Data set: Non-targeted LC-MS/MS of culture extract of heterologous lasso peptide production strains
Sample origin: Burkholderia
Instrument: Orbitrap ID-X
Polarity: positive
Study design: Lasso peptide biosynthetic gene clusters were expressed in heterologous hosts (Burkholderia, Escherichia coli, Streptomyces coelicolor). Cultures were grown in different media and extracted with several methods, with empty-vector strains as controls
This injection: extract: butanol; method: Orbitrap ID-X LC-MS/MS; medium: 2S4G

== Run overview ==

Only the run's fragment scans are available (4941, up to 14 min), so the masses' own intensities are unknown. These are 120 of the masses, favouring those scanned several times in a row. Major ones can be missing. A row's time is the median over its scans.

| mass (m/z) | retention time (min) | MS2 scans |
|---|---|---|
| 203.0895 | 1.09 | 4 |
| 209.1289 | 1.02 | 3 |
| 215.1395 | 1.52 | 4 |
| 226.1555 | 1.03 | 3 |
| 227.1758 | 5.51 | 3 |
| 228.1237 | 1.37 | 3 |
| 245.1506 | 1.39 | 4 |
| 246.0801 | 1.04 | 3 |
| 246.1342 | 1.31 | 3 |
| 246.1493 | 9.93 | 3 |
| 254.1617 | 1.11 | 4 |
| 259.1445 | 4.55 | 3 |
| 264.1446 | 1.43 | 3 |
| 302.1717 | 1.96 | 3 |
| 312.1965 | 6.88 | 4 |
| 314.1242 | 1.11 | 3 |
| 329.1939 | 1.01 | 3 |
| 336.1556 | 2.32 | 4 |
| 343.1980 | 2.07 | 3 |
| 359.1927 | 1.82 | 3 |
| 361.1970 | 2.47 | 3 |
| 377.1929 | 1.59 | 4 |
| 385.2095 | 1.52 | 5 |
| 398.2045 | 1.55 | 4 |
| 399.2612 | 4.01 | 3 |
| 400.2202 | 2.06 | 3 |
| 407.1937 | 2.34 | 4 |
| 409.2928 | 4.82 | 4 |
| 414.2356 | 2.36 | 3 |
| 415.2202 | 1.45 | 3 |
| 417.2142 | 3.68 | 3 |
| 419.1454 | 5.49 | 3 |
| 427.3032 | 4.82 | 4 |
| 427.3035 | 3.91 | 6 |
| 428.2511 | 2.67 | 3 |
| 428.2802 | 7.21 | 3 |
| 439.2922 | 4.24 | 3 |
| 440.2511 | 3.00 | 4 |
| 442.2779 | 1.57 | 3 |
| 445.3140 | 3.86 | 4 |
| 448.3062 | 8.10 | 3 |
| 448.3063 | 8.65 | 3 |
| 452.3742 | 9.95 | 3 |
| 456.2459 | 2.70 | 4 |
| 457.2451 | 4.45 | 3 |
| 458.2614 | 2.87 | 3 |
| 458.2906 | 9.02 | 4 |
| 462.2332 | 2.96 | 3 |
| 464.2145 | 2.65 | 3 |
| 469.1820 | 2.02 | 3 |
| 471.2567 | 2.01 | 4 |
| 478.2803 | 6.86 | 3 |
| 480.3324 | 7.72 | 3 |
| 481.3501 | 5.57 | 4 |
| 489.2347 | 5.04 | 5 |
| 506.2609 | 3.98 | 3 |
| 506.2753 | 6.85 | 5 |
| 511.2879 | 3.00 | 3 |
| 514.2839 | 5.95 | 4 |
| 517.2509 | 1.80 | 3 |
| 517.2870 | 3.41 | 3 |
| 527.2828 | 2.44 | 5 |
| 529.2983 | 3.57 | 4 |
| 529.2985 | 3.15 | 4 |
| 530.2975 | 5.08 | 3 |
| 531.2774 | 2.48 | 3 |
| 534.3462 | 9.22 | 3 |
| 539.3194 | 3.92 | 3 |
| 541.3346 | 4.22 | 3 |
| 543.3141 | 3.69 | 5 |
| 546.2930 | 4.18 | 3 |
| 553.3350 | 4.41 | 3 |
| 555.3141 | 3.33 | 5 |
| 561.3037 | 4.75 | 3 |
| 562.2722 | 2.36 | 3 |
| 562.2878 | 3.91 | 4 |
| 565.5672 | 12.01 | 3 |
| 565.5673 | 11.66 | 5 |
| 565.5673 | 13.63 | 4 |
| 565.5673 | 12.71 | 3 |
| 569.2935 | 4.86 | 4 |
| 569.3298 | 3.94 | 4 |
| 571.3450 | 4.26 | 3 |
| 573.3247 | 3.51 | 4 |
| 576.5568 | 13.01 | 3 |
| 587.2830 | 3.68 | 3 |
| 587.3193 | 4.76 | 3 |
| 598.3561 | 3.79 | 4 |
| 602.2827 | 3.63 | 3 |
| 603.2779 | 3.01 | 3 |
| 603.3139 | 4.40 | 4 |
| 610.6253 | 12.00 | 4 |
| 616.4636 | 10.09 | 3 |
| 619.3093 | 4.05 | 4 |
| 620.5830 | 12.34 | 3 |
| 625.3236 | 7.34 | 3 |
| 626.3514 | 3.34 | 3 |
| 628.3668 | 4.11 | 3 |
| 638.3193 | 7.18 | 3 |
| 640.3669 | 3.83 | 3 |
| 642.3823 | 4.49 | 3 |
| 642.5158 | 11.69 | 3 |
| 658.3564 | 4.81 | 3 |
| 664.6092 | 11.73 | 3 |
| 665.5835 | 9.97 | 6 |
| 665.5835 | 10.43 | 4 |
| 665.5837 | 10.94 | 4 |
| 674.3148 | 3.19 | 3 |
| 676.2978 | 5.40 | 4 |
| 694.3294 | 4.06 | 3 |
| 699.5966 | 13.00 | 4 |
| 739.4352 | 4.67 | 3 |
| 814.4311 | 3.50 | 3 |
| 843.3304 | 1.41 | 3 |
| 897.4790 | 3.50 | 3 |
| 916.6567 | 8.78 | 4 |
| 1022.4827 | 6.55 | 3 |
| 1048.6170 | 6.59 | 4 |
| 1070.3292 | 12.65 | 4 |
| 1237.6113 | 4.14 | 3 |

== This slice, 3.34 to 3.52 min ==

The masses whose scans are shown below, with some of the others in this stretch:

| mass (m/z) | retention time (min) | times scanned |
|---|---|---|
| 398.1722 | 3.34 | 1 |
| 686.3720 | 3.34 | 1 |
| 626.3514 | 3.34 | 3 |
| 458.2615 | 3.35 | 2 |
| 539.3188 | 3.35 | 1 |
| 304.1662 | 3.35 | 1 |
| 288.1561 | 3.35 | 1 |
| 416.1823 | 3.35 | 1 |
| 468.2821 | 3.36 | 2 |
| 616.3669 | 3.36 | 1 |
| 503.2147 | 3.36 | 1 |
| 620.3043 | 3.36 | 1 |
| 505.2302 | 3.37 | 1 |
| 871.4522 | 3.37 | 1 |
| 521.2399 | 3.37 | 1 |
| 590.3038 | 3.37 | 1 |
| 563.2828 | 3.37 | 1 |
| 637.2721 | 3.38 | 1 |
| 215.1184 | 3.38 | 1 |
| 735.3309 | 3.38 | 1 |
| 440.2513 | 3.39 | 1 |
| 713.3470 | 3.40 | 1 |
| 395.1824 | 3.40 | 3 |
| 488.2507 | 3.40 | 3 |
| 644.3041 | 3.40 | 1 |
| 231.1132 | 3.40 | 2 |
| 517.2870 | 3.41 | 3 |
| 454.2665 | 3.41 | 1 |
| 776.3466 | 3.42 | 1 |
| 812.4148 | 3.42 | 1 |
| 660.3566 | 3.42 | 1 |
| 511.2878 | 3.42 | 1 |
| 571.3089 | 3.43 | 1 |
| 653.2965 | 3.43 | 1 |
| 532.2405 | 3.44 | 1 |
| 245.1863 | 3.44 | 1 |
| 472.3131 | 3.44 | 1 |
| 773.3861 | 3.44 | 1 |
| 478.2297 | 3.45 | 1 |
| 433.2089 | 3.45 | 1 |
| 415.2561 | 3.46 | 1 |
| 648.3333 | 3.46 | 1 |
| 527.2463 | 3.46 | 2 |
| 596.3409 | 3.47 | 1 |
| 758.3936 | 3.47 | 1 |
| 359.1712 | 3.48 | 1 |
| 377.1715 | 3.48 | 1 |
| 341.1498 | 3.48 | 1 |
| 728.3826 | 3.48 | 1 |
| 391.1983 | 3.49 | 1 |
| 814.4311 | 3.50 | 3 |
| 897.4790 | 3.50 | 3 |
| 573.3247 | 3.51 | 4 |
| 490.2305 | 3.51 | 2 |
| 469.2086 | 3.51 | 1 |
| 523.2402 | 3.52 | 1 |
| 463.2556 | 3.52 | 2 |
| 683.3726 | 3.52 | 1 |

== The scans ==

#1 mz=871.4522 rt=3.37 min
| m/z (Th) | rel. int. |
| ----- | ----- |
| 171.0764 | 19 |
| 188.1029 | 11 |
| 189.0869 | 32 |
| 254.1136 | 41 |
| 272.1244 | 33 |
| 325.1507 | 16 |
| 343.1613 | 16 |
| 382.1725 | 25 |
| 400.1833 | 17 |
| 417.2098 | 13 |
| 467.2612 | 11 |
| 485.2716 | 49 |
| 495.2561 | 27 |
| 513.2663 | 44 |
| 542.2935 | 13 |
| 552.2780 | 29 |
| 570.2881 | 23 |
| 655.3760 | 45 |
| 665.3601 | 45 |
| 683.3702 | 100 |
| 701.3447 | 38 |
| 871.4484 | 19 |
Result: By mass alone: 171.0764 C7H11N2O3+. Formula: undetermined. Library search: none.

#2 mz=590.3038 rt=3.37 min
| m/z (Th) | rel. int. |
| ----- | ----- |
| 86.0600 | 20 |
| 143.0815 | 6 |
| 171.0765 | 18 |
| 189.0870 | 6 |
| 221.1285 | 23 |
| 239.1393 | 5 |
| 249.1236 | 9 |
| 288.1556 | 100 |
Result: By mass alone: 171.0765 C7H11N2O3+, 143.0815 C6H11N2O2+, 86.0600 C4H8NO+. Candidate ion formulas, none certain: C25H44N5O11+, score 0.23. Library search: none.

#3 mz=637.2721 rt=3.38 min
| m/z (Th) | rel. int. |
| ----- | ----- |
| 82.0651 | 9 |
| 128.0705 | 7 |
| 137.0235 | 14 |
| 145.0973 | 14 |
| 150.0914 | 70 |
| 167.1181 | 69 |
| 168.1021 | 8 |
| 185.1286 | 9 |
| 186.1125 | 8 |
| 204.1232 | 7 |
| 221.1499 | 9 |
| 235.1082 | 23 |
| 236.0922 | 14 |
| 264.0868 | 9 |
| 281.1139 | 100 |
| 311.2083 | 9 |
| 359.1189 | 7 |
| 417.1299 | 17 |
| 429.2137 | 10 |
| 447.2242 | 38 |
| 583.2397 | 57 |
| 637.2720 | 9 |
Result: Precursor loses 3 H2O to 583.2397. By mass alone: 167.1181 C9H15N2O+, 150.0914 C9H12NO+, 145.0973 C6H13N2O2+, 128.0705 C6H10NO2+, 82.0651 C5H8N+. Candidate ion formulas, none certain: C29H41N4O12+, score 0.44. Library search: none.

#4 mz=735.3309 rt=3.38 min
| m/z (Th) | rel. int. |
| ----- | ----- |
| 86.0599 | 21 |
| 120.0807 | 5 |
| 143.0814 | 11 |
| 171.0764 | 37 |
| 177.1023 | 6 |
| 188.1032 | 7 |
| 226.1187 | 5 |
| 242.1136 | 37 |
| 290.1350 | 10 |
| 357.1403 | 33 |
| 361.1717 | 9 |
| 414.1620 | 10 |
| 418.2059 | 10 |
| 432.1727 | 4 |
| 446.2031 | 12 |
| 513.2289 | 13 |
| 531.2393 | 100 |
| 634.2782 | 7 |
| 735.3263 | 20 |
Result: Likely formula C32H46N8O12 ([M+H]+, ion C32H47N8O12+). (p = 0.81).
Ranked candidates for C32H46N8O12 [M+H]+:
14% CC(NC(=O)CNC(=O)C1CC(O)CN1C(=O)C(Cc1ccccc1)NC(=O)CN)C(=O)NC(CC(=O)O)C(=O)NCC(=O)NC(C(=O)O)C(C)C (in silico)
86% none of these
Assigned peaks:
86.0599: C4H8NO+
120.0807: C8H10N+
143.0814: C6H11N2O2+
171.0764: C7H11N2O3+
177.1023: C10H13N2O+
188.1032: C7H14N3O3+
226.1187: C10H16N3O3+
242.1136: C10H16N3O4+
290.1350: C11H20N3O6+
432.1727: C16H26N5O9+
513.2289: C21H33N6O9+
735.3263: C32H47N8O12+ precursor

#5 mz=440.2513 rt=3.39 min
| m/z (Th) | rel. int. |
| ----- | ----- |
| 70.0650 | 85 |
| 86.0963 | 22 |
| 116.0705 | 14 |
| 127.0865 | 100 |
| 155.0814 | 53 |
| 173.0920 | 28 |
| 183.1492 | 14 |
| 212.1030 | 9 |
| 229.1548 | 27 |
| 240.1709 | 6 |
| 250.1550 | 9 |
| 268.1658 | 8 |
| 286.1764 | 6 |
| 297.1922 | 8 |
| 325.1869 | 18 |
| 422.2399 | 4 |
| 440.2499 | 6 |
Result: Tentatively CC(C)CC(NC(=O)C1CCCN1C(=O)CN)C(=O)NCC(=O)N1CCCC1C(=O)O or a related isomer (C20H33N5O6, [M+H]+). (p = 0.52). Likely class: Polypeptides.
Ranked candidates for C20H33N5O6 [M+H]+:
33% CC(C)CC(NC(=O)C1CCCN1C(=O)CN)C(=O)NCC(=O)N1CCCC1C(=O)O
14% CCC(C)C(NC(=O)C1CCCN1C(=O)CN)C(=O)NCC(=O)N1CCCC1C(=O)O
53% none of these
Assigned peaks:
70.0650: C4H8N+
86.0963: C5H12N+
116.0705: C5H10NO2+
127.0865: C6H11N2O+
155.0814: C7H11N2O2+
173.0920: C7H13N2O3+
183.1492: C10H19N2O+
212.1030: C9H14N3O3+
229.1548: C11H21N2O3+
240.1709: C12H22N3O2+
250.1550: C13H20N3O2+
268.1658: C13H22N3O3+
286.1764: C13H24N3O4+
297.1922: C14H25N4O3+
325.1869: C15H25N4O4+
422.2399: C20H32N5O5+
440.2499: C20H34N5O6+ precursor

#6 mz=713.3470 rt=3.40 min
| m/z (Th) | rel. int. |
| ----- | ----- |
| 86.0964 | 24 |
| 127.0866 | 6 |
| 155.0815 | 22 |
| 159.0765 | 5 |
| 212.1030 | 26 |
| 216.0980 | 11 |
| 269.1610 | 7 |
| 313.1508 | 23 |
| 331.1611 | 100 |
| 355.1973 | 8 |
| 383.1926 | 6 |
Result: By mass alone: 155.0815 C7H11N2O2+, 127.0866 C6H11N2O+, 86.0964 C5H12N+. Commonly read as 86.0964 (leucine or isoleucine immonium), though other structures fit. Formula: undetermined. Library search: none.

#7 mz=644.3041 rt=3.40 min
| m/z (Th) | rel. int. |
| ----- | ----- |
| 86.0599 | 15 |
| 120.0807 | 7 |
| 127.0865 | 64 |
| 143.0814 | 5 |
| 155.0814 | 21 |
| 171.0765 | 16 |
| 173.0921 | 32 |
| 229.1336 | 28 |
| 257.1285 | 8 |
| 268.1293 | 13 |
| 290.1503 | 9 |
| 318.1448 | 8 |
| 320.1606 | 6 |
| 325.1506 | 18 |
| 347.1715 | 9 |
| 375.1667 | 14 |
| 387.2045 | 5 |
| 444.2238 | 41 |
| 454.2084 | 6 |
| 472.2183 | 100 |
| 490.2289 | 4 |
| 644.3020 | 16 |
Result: Likely formula C30H41N7O9 ([M+H]+, ion C30H42N7O9+). (p = 0.71).
Assigned peaks:
86.0599: C4H8NO+
120.0807: C8H10N+
127.0865: C6H11N2O+
143.0814: C6H11N2O2+
155.0814: C7H11N2O2+
171.0765: C7H11N2O3+
173.0921: C7H13N2O3+
229.1336: C14H17N2O+
257.1285: C15H17N2O2+
268.1293: C12H18N3O4+
290.1503: C15H20N3O3+
318.1448: C16H20N3O4+
320.1606: C16H22N3O4+
375.1667: C18H23N4O5+
472.2183: C23H30N5O6+
490.2289: C23H32N5O7+
644.3020: C30H42N7O9+ precursor

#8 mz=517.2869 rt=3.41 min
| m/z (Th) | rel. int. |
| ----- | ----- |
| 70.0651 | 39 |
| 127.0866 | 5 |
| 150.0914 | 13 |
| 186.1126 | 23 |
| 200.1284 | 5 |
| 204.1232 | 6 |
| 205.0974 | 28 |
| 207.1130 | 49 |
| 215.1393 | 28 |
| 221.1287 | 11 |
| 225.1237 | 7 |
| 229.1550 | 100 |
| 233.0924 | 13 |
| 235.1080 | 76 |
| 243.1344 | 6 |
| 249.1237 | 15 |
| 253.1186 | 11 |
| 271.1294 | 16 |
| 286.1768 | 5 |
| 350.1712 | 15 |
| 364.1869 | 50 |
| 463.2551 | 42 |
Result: Precursor loses 3 H2O to 463.2551. By mass alone: 150.0914 C9H12NO+, 70.0651 C4H8N+. Commonly read as 70.0651 (proline immonium), though other structures fit. Formula: undetermined. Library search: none.

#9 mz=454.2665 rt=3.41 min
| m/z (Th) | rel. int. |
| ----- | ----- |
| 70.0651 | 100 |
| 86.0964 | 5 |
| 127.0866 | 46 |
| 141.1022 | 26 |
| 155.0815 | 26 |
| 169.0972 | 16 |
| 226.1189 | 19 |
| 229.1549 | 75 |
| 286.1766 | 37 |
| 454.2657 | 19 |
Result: Likely formula C21H35N5O6 ([M+H]+, ion C21H36N5O6+). (p = 0.76).
Assigned peaks:
70.0651: C4H8N+
86.0964: C5H12N+
127.0866: C6H11N2O+
141.1022: C7H13N2O+
155.0815: C7H11N2O2+
169.0972: C8H13N2O2+
226.1189: C10H16N3O3+
229.1549: C11H21N2O3+
286.1766: C13H24N3O4+
454.2657: C21H36N5O6+ precursor

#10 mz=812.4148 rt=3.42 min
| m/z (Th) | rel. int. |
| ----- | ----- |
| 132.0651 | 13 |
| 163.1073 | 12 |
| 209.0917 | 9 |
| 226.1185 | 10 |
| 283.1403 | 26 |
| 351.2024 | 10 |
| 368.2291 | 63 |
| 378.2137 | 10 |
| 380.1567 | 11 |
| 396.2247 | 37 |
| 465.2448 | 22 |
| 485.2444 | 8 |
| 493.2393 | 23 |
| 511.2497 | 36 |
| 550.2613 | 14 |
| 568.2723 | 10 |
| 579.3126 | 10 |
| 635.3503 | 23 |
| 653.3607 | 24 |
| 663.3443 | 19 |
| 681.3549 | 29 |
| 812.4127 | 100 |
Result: By mass alone: 163.1073 C6H15N2O3+, 132.0651 C5H10NO3+. Formula: undetermined. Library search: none.

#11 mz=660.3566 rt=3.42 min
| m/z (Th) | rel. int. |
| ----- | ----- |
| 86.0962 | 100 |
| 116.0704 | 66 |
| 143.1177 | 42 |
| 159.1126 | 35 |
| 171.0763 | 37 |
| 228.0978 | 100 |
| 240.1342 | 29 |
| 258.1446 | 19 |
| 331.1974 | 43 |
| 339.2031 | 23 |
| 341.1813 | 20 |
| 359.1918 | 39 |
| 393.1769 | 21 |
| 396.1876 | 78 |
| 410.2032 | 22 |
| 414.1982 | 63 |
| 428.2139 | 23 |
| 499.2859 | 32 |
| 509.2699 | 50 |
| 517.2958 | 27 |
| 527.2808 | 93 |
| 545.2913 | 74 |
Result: Likely formula C28H49N7O11 ([M+H]+, ion C28H50N7O11+). (p = 0.84).
Assigned peaks:
86.0962: C5H12N+
116.0704: C5H10NO2+
143.1177: C7H15N2O+
159.1126: C7H15N2O2+
171.0763: C7H11N2O3+
228.0978: C9H14N3O4+
240.1342: C11H18N3O3+
258.1446: C11H20N3O4+
331.1974: C14H27N4O5+
339.2031: C16H27N4O4+
499.2859: C21H43N2O11+
509.2699: C22H41N2O11+
545.2913: C23H41N6O9+

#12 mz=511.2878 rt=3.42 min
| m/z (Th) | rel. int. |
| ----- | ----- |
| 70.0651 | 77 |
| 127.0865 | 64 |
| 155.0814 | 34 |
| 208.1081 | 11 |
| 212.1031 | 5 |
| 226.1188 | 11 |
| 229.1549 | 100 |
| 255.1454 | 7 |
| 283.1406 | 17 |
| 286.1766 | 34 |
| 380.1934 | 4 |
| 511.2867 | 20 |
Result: Likely formula C23H38N6O7 ([M+H]+, ion C23H39N6O7+). (p = 0.75).
Assigned peaks:
70.0651: C4H8N+
127.0865: C6H11N2O+
155.0814: C7H11N2O2+
208.1081: C10H14N3O2+
212.1031: C9H14N3O3+
226.1188: C10H16N3O3+
229.1549: C11H21N2O3+
255.1454: C11H19N4O3+
283.1406: C12H19N4O4+
286.1766: C13H24N3O4+
380.1934: C17H26N5O5+
511.2867: C23H39N6O7+ precursor

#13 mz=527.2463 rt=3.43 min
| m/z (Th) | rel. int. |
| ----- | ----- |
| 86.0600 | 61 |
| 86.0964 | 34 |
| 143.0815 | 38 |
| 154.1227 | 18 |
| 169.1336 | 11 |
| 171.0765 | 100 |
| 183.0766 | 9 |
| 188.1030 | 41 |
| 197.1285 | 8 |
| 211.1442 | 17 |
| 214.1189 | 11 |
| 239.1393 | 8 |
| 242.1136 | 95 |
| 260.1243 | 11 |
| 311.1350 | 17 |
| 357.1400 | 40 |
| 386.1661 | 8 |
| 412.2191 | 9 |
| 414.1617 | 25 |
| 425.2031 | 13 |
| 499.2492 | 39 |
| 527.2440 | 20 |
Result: Likely formula C22H34N6O9 ([M+H]+, ion C22H35N6O9+). (p = 0.98).
Assigned peaks:
86.0600: C4H8NO+
86.0964: C5H12N+
143.0815: C6H11N2O2+
154.1227: C9H16NO+
169.1336: C9H17N2O+
171.0765: C7H11N2O3+
183.0766: C8H11N2O3+
188.1030: C7H14N3O3+
197.1285: C10H17N2O2+
211.1442: C11H19N2O2+
214.1189: C9H16N3O3+
239.1393: C12H19N2O3+
242.1136: C10H16N3O4+
260.1243: C10H18N3O5+
357.1400: C14H21N4O7+
386.1661: C15H24N5O7+
412.2191: C18H30N5O6+
414.1617: C16H24N5O8+
425.2031: C19H29N4O7+
527.2440: C22H35N6O9+ precursor

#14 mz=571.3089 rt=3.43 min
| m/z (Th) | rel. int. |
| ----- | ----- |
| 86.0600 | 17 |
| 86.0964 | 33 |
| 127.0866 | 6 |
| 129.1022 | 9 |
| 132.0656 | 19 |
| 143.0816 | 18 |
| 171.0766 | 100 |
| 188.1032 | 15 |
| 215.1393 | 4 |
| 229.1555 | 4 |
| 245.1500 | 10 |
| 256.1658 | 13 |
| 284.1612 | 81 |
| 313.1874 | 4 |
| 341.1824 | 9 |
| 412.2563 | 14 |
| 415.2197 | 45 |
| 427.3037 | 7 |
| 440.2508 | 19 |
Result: Likely formula C25H42N6O9 ([M+H]+, ion C25H43N6O9+). (p = 0.99). Likely class: Carboxylic acids and derivatives.
Assigned peaks:
86.0600: C4H8NO+
86.0964: C5H12N+
127.0866: C6H11N2O+
129.1022: C6H13N2O+
132.0656: C5H10NO3+
143.0816: C6H11N2O2+
171.0766: C7H11N2O3+
188.1032: C7H14N3O3+
215.1393: C10H19N2O3+
229.1555: C11H21N2O3+
245.1500: C11H21N2O4+
256.1658: C12H22N3O3+
284.1612: C13H22N3O4+
313.1874: C14H25N4O4+
341.1824: C15H25N4O5+
412.2563: C19H34N5O5+
415.2197: C18H31N4O7+
427.3037: C20H39N6O4+
440.2508: C20H34N5O6+

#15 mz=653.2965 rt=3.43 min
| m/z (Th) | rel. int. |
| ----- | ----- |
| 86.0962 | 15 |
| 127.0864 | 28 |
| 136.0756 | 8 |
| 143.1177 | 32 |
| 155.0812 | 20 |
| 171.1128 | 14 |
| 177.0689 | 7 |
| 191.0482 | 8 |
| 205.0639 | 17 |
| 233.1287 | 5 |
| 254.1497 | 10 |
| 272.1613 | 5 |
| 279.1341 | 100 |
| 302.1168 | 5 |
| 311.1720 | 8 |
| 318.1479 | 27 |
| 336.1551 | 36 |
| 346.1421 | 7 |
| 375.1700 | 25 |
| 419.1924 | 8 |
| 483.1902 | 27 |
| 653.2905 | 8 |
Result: Ion formula probably C29H45N6O9S+. (p = 0.59).
Assigned peaks:
86.0962: C5H12N+
127.0864: C6H11N2O+
136.0756: C8H10NO+
143.1177: C7H15N2O+
155.0812: C7H11N2O2+
171.1128: C8H15N2O2+
177.0689: C6H13N2O2S+
191.0482: C6H11N2O3S+
205.0639: C7H13N2O3S+
233.1287: C13H17N2O2+
254.1497: C12H20N3O3+
272.1613: C12H22N3O4+
279.1341: C14H19N2O4+
311.1720: C14H23N4O4+
336.1551: C16H22N3O5+
483.1902: C21H31N4O7S+
653.2905: C29H45N6O9S+ precursor

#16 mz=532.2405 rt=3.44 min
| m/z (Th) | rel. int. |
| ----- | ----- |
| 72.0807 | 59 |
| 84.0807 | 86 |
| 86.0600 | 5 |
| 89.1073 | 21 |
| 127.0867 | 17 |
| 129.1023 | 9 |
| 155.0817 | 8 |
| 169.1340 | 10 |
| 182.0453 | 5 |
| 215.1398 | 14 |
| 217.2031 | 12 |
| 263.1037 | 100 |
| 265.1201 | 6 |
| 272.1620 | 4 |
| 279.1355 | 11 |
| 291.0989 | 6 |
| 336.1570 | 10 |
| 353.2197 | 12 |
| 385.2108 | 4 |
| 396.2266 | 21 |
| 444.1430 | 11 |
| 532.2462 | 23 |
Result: By mass alone: 169.1340 C9H17N2O+, 155.0817 C7H11N2O2+, 129.1023 C6H13N2O+, 127.0867 C6H11N2O+, 89.1073 C4H13N2+, 84.0807 C5H10N+, 72.0807 C4H10N+. Commonly read as 84.0807 (lysine or pipecolate immonium), though other structures fit. Formula: undetermined. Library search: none.

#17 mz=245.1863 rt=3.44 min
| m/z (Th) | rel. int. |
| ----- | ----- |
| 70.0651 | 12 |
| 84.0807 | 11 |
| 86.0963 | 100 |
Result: Tentatively H-Leu-Ile-OH, CCC(C)C(NC(=O)C(N)CC(C)C)C(=O)O or a related isomer (C12H24N2O3, [M+H]+). (p = 0.56).
Assigned peaks:
70.0651: C4H8N+
84.0807: C5H10N+
86.0963: C5H12N+

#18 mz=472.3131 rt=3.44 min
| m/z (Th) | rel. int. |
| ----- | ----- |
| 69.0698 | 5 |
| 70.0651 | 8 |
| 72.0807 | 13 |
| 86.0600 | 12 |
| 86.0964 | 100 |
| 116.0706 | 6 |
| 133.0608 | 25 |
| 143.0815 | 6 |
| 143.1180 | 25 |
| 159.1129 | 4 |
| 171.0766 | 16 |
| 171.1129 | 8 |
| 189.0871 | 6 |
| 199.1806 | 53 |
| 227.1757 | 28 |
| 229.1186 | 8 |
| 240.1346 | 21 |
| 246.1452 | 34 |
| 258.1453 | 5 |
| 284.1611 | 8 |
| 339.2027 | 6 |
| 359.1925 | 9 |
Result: Likely formula C22H41N5O6 ([M+H]+, ion C22H42N5O6+). (p = 0.95).
Assigned peaks:
69.0698: C5H9+
70.0651: C4H8N+
72.0807: C4H10N+
86.0600: C4H8NO+
86.0964: C5H12N+
116.0706: C5H10NO2+
133.0608: C4H9N2O3+
143.0815: C6H11N2O2+
143.1180: C7H15N2O+
159.1129: C7H15N2O2+
171.0766: C7H11N2O3+
171.1129: C8H15N2O2+
189.0871: C7H13N2O4+
199.1806: C11H23N2O+
227.1757: C12H23N2O2+
229.1186: C10H17N2O4+
240.1346: C11H18N3O3+
246.1452: C10H20N3O4+
258.1453: C11H20N3O4+
284.1611: C13H22N3O4+
339.2027: C16H27N4O4+
359.1925: C15H27N4O6+

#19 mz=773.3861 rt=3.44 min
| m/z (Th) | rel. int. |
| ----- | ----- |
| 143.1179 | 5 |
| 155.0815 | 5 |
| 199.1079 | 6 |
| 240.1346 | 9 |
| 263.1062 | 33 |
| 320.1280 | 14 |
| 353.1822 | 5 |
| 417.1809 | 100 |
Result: By mass alone: 155.0815 C7H11N2O2+, 143.1179 C7H15N2O+. Formula: undetermined. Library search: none.

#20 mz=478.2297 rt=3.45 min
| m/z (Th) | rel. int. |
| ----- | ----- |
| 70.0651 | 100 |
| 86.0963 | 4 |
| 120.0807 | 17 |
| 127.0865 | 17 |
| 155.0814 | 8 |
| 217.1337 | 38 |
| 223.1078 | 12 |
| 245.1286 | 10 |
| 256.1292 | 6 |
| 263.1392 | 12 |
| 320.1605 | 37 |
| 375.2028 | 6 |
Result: Likely formula C22H31N5O7 ([M+H]+, ion C22H32N5O7+). (p = 0.99).
Ranked candidates for C22H31N5O7 [M+H]+:
15% CC(O)C(N)C(=O)NCC(=O)N1CCCC1C(=O)NC(Cc1ccccc1)C(=O)NCC(=O)O (in silico)
85% none of these
Assigned peaks:
70.0651: C4H8N+
86.0963: C5H12N+
120.0807: C8H10N+
127.0865: C6H11N2O+
155.0814: C7H11N2O2+
217.1337: C13H17N2O+
223.1078: C11H15N2O3+
245.1286: C14H17N2O2+
256.1292: C11H18N3O4+
263.1392: C14H19N2O3+
320.1605: C16H22N3O4+
375.2028: C19H27N4O4+

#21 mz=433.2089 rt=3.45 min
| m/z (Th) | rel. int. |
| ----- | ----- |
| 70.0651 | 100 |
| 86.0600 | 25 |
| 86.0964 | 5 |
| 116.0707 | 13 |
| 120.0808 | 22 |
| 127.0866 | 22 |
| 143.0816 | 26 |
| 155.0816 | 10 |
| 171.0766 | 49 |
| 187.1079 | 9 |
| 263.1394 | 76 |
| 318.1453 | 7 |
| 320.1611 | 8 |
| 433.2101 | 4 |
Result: Likely formula C21H28N4O6 ([M+H]+, ion C21H29N4O6+). (p = 1.00).
Ranked candidates for C21H28N4O6 [M+H]+:
11% O=C(O)C(Cc1ccccc1)NC(=O)C1CCCN1C(=O)CNC(=O)C1CC(O)CN1 (in silico)
89% none of these
Assigned peaks:
70.0651: C4H8N+
86.0600: C4H8NO+
86.0964: C5H12N+
116.0707: C5H10NO2+
120.0808: C8H10N+
127.0866: C6H11N2O+
143.0816: C6H11N2O2+
155.0816: C7H11N2O2+
171.0766: C7H11N2O3+
187.1079: C8H15N2O3+
263.1394: C14H19N2O3+
318.1453: C16H20N3O4+
320.1611: C16H22N3O4+
433.2101: C21H29N4O6+ precursor

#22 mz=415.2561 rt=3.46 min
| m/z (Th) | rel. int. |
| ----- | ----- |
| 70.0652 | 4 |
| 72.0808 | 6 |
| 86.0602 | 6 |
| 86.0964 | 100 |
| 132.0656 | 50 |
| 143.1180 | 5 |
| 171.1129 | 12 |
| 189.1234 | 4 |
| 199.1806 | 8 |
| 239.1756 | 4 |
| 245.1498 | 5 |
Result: Ion formula probably C19H35N4O6+. (p = 0.59).
Assigned peaks:
70.0652: C4H8N+
72.0808: C4H10N+
86.0602: C4H8NO+
86.0964: C5H12N+
132.0656: C5H10NO3+
143.1180: C7H15N2O+
171.1129: C8H15N2O2+
189.1234: C8H17N2O3+
199.1806: C11H23N2O+
239.1756: C13H23N2O2+
245.1498: C11H21N2O4+

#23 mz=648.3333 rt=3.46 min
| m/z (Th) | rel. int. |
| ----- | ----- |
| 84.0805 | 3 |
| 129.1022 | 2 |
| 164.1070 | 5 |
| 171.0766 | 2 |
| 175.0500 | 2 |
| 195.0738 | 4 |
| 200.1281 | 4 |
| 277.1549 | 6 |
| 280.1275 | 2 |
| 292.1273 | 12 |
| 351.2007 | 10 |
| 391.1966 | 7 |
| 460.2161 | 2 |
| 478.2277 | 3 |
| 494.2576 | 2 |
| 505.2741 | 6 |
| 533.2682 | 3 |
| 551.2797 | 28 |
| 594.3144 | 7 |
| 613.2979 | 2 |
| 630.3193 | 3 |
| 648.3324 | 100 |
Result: Likely formula C28H47N7O9 ([M+Na]+, ion C28H47N7NaO9+). This scan alone may not settle the call. (p = 0.85).
Assigned peaks:
84.0805: C5H10N+
129.1022: C6H13N2O+
164.1070: C10H14NO+
171.0766: C7H11N2O3+
175.0500: C9H7N2O2+
195.0738: C7H12N2NaO3+
200.1281: C10H18NO3+
277.1549: C15H21N2O3+
505.2741: C22H38N6NaO6+
533.2682: C23H38N6NaO7+
551.2797: C23H40N6NaO8+
594.3144: C28H44N5O9+
648.3324: C28H47N7NaO9+ precursor

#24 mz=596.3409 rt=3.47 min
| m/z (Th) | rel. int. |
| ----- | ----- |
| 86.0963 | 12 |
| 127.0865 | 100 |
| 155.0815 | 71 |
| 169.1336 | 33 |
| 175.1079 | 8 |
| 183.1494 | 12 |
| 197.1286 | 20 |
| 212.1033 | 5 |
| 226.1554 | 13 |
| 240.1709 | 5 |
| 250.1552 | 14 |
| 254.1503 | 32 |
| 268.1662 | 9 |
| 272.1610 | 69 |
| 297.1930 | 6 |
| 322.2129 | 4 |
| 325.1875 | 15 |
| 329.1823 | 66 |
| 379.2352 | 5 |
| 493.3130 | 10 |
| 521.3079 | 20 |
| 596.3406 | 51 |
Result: Likely formula C27H45N7O8 ([M+H]+, ion C27H46N7O8+). (p = 0.77).
Assigned peaks:
86.0963: C5H12N+
127.0865: C6H11N2O+
155.0815: C7H11N2O2+
169.1336: C9H17N2O+
175.1079: C7H15N2O3+
183.1494: C10H19N2O+
197.1286: C10H17N2O2+
212.1033: C9H14N3O3+
226.1554: C11H20N3O2+
240.1709: C12H22N3O2+
250.1552: C13H20N3O2+
254.1503: C12H20N3O3+
268.1662: C13H22N3O3+
297.1930: C14H25N4O3+
322.2129: C17H28N3O3+
325.1875: C15H25N4O4+
329.1823: C14H25N4O5+
379.2352: C19H31N4O4+
493.3130: C24H41N6O5+
521.3079: C25H41N6O6+
596.3406: C27H46N7O8+ precursor

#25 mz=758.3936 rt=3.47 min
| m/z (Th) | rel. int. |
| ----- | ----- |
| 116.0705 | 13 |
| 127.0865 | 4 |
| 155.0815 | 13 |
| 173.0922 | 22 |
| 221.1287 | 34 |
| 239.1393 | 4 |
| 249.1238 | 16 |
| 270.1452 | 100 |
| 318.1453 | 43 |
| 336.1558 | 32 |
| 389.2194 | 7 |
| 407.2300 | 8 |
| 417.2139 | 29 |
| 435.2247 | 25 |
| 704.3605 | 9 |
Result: By mass alone: 173.0922 C7H13N2O3+, 155.0815 C7H11N2O2+, 116.0705 C5H10NO2+. Formula: undetermined. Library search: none.

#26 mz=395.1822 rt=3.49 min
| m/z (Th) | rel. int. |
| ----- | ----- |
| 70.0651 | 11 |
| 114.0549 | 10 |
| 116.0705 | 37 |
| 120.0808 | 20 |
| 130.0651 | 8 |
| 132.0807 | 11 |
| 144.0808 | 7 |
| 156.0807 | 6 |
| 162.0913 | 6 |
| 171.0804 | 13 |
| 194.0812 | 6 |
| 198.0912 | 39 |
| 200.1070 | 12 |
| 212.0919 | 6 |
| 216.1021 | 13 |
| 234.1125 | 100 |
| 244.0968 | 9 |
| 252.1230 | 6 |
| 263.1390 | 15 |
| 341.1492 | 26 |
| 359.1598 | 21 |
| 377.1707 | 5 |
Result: Likely formula C19H26N2O7 ([M+H]+, ion C19H27N2O7+). (p = 0.96).
Assigned peaks:
70.0651: C4H8N+
114.0549: C5H8NO2+
116.0705: C5H10NO2+
120.0808: C8H10N+
130.0651: C9H8N+
132.0807: C9H10N+
144.0808: C10H10N+
156.0807: C11H10N+
162.0913: C10H12NO+
171.0804: C12H11O+
194.0812: C10H12NO3+
198.0912: C13H12NO+
200.1070: C13H14NO+
212.0919: C10H14NO4+
216.1021: C13H14NO2+
234.1125: C13H16NO3+
244.0968: C14H14NO3+
252.1230: C13H18NO4+
263.1390: C14H19N2O3+
341.1492: C19H21N2O4+
359.1598: C19H23N2O5+
377.1707: C19H25N2O6+

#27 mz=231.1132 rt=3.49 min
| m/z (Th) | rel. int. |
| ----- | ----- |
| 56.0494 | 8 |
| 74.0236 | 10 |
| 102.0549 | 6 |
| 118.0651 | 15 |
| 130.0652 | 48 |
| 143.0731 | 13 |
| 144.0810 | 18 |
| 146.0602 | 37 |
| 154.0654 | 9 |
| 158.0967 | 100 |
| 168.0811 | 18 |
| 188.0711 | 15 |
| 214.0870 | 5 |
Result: C13H14N2O2, seen as [M+H]+. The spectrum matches Tetrahydroharman-3-carboxylic acid, CC1NC(C(=O)O)Cc2c1[nH]c1ccccc21 (MSI level 2).
Assigned peaks:
56.0494: C3H6N+
74.0236: C2H4NO2+
102.0549: C4H8NO2+
118.0651: C8H8N+
130.0652: C9H8N+ indolylmethyl (quinolinium)
143.0731: C10H9N+•
144.0810: C10H10N+
146.0602: C9H8NO+
154.0654: C11H8N+
158.0967: C11H12N+
168.0811: C12H10N+
188.0711: C11H10NO2+
214.0870: C13H12NO2+

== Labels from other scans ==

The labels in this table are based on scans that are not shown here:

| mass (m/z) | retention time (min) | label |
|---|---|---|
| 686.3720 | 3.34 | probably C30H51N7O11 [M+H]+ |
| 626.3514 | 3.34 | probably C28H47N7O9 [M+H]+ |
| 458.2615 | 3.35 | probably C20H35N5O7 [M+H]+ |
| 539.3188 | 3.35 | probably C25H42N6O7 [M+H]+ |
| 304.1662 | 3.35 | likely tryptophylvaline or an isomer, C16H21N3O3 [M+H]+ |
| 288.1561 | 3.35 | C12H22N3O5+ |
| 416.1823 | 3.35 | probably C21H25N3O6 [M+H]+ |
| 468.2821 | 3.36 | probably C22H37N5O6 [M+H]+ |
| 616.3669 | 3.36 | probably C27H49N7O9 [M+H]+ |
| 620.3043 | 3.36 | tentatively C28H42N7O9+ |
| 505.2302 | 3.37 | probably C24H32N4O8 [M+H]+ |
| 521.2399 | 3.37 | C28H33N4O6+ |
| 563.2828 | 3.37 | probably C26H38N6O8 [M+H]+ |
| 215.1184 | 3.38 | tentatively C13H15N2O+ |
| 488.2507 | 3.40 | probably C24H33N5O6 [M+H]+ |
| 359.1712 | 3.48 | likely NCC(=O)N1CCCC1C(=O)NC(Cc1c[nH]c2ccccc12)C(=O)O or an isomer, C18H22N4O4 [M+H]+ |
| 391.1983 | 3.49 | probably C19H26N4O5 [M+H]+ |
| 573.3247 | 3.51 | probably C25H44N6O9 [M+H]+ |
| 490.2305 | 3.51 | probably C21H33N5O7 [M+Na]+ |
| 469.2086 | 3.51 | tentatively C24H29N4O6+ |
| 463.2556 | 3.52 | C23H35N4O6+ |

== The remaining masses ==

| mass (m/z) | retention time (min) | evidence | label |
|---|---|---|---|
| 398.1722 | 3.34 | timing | probably [M+H-H2O]+ of the molecule that gives 416.1823 (C21H25N3O6) |
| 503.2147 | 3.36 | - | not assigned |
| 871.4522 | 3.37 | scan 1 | not assigned |
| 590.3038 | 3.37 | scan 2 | not assigned |
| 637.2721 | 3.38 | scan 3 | not assigned |
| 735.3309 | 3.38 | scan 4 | probably C32H46N8O12 [M+H]+ |
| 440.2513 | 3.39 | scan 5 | tentatively CC(C)CC(NC(=O)C1CCCN1C(=O)CN)C(=O)NCC(=O)N1CCCC1C(=O)O or an isomer, C20H33N5O6 [M+H]+ |
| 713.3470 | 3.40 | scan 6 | not assigned |
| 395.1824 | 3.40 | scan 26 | probably C19H26N2O7 [M+H]+ |
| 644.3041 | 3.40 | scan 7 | probably C30H41N7O9 [M+H]+ |
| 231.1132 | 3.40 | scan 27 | putatively Tetrahydroharman-3-carboxylic acid, C13H14N2O2 [M+H]+ |
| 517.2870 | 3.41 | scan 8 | not assigned |
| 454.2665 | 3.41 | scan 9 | probably C21H35N5O6 [M+H]+ |
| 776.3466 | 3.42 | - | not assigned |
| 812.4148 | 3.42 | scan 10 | not assigned |
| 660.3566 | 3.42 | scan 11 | probably C28H49N7O11 [M+H]+ |
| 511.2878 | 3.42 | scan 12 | probably C23H38N6O7 [M+H]+ |
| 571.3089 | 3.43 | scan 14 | probably C25H42N6O9 [M+H]+ |
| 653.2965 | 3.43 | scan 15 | tentatively C29H45N6O9S+ |
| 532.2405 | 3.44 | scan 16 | not assigned |
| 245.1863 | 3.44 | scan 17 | tentatively H-Leu-Ile-OH or an isomer, C12H24N2O3 [M+H]+ |
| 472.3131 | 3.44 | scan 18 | probably C22H41N5O6 [M+H]+ |
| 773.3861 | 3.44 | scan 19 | not assigned |
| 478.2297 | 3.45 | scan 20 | probably C22H31N5O7 [M+H]+ |
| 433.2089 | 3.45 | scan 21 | probably C21H28N4O6 [M+H]+ |
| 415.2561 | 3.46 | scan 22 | tentatively C19H35N4O6+ |
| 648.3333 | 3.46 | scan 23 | probably C28H47N7O9 [M+Na]+ |
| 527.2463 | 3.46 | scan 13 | probably C22H34N6O9 [M+H]+ |
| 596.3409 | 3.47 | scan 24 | probably C27H45N7O8 [M+H]+ |
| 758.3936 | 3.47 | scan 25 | not assigned |
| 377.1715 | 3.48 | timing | probably [M+H-H2O]+ of the molecule that gives 395.1824 (C19H26N2O7) |
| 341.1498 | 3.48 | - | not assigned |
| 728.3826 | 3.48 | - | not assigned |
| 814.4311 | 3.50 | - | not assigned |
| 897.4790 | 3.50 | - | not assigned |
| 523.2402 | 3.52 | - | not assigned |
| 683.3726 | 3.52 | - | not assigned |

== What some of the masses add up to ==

- At 3.35 min, 2 masses probably come from one molecule, C21H25N3O6: 416.1823 [M+H]+ and 398.1722 [M+H-H2O]+.
- At 3.40 min, 2 masses probably come from one molecule, C19H26N2O7: 395.1824 [M+H]+ and 377.1715 [M+H-H2O]+.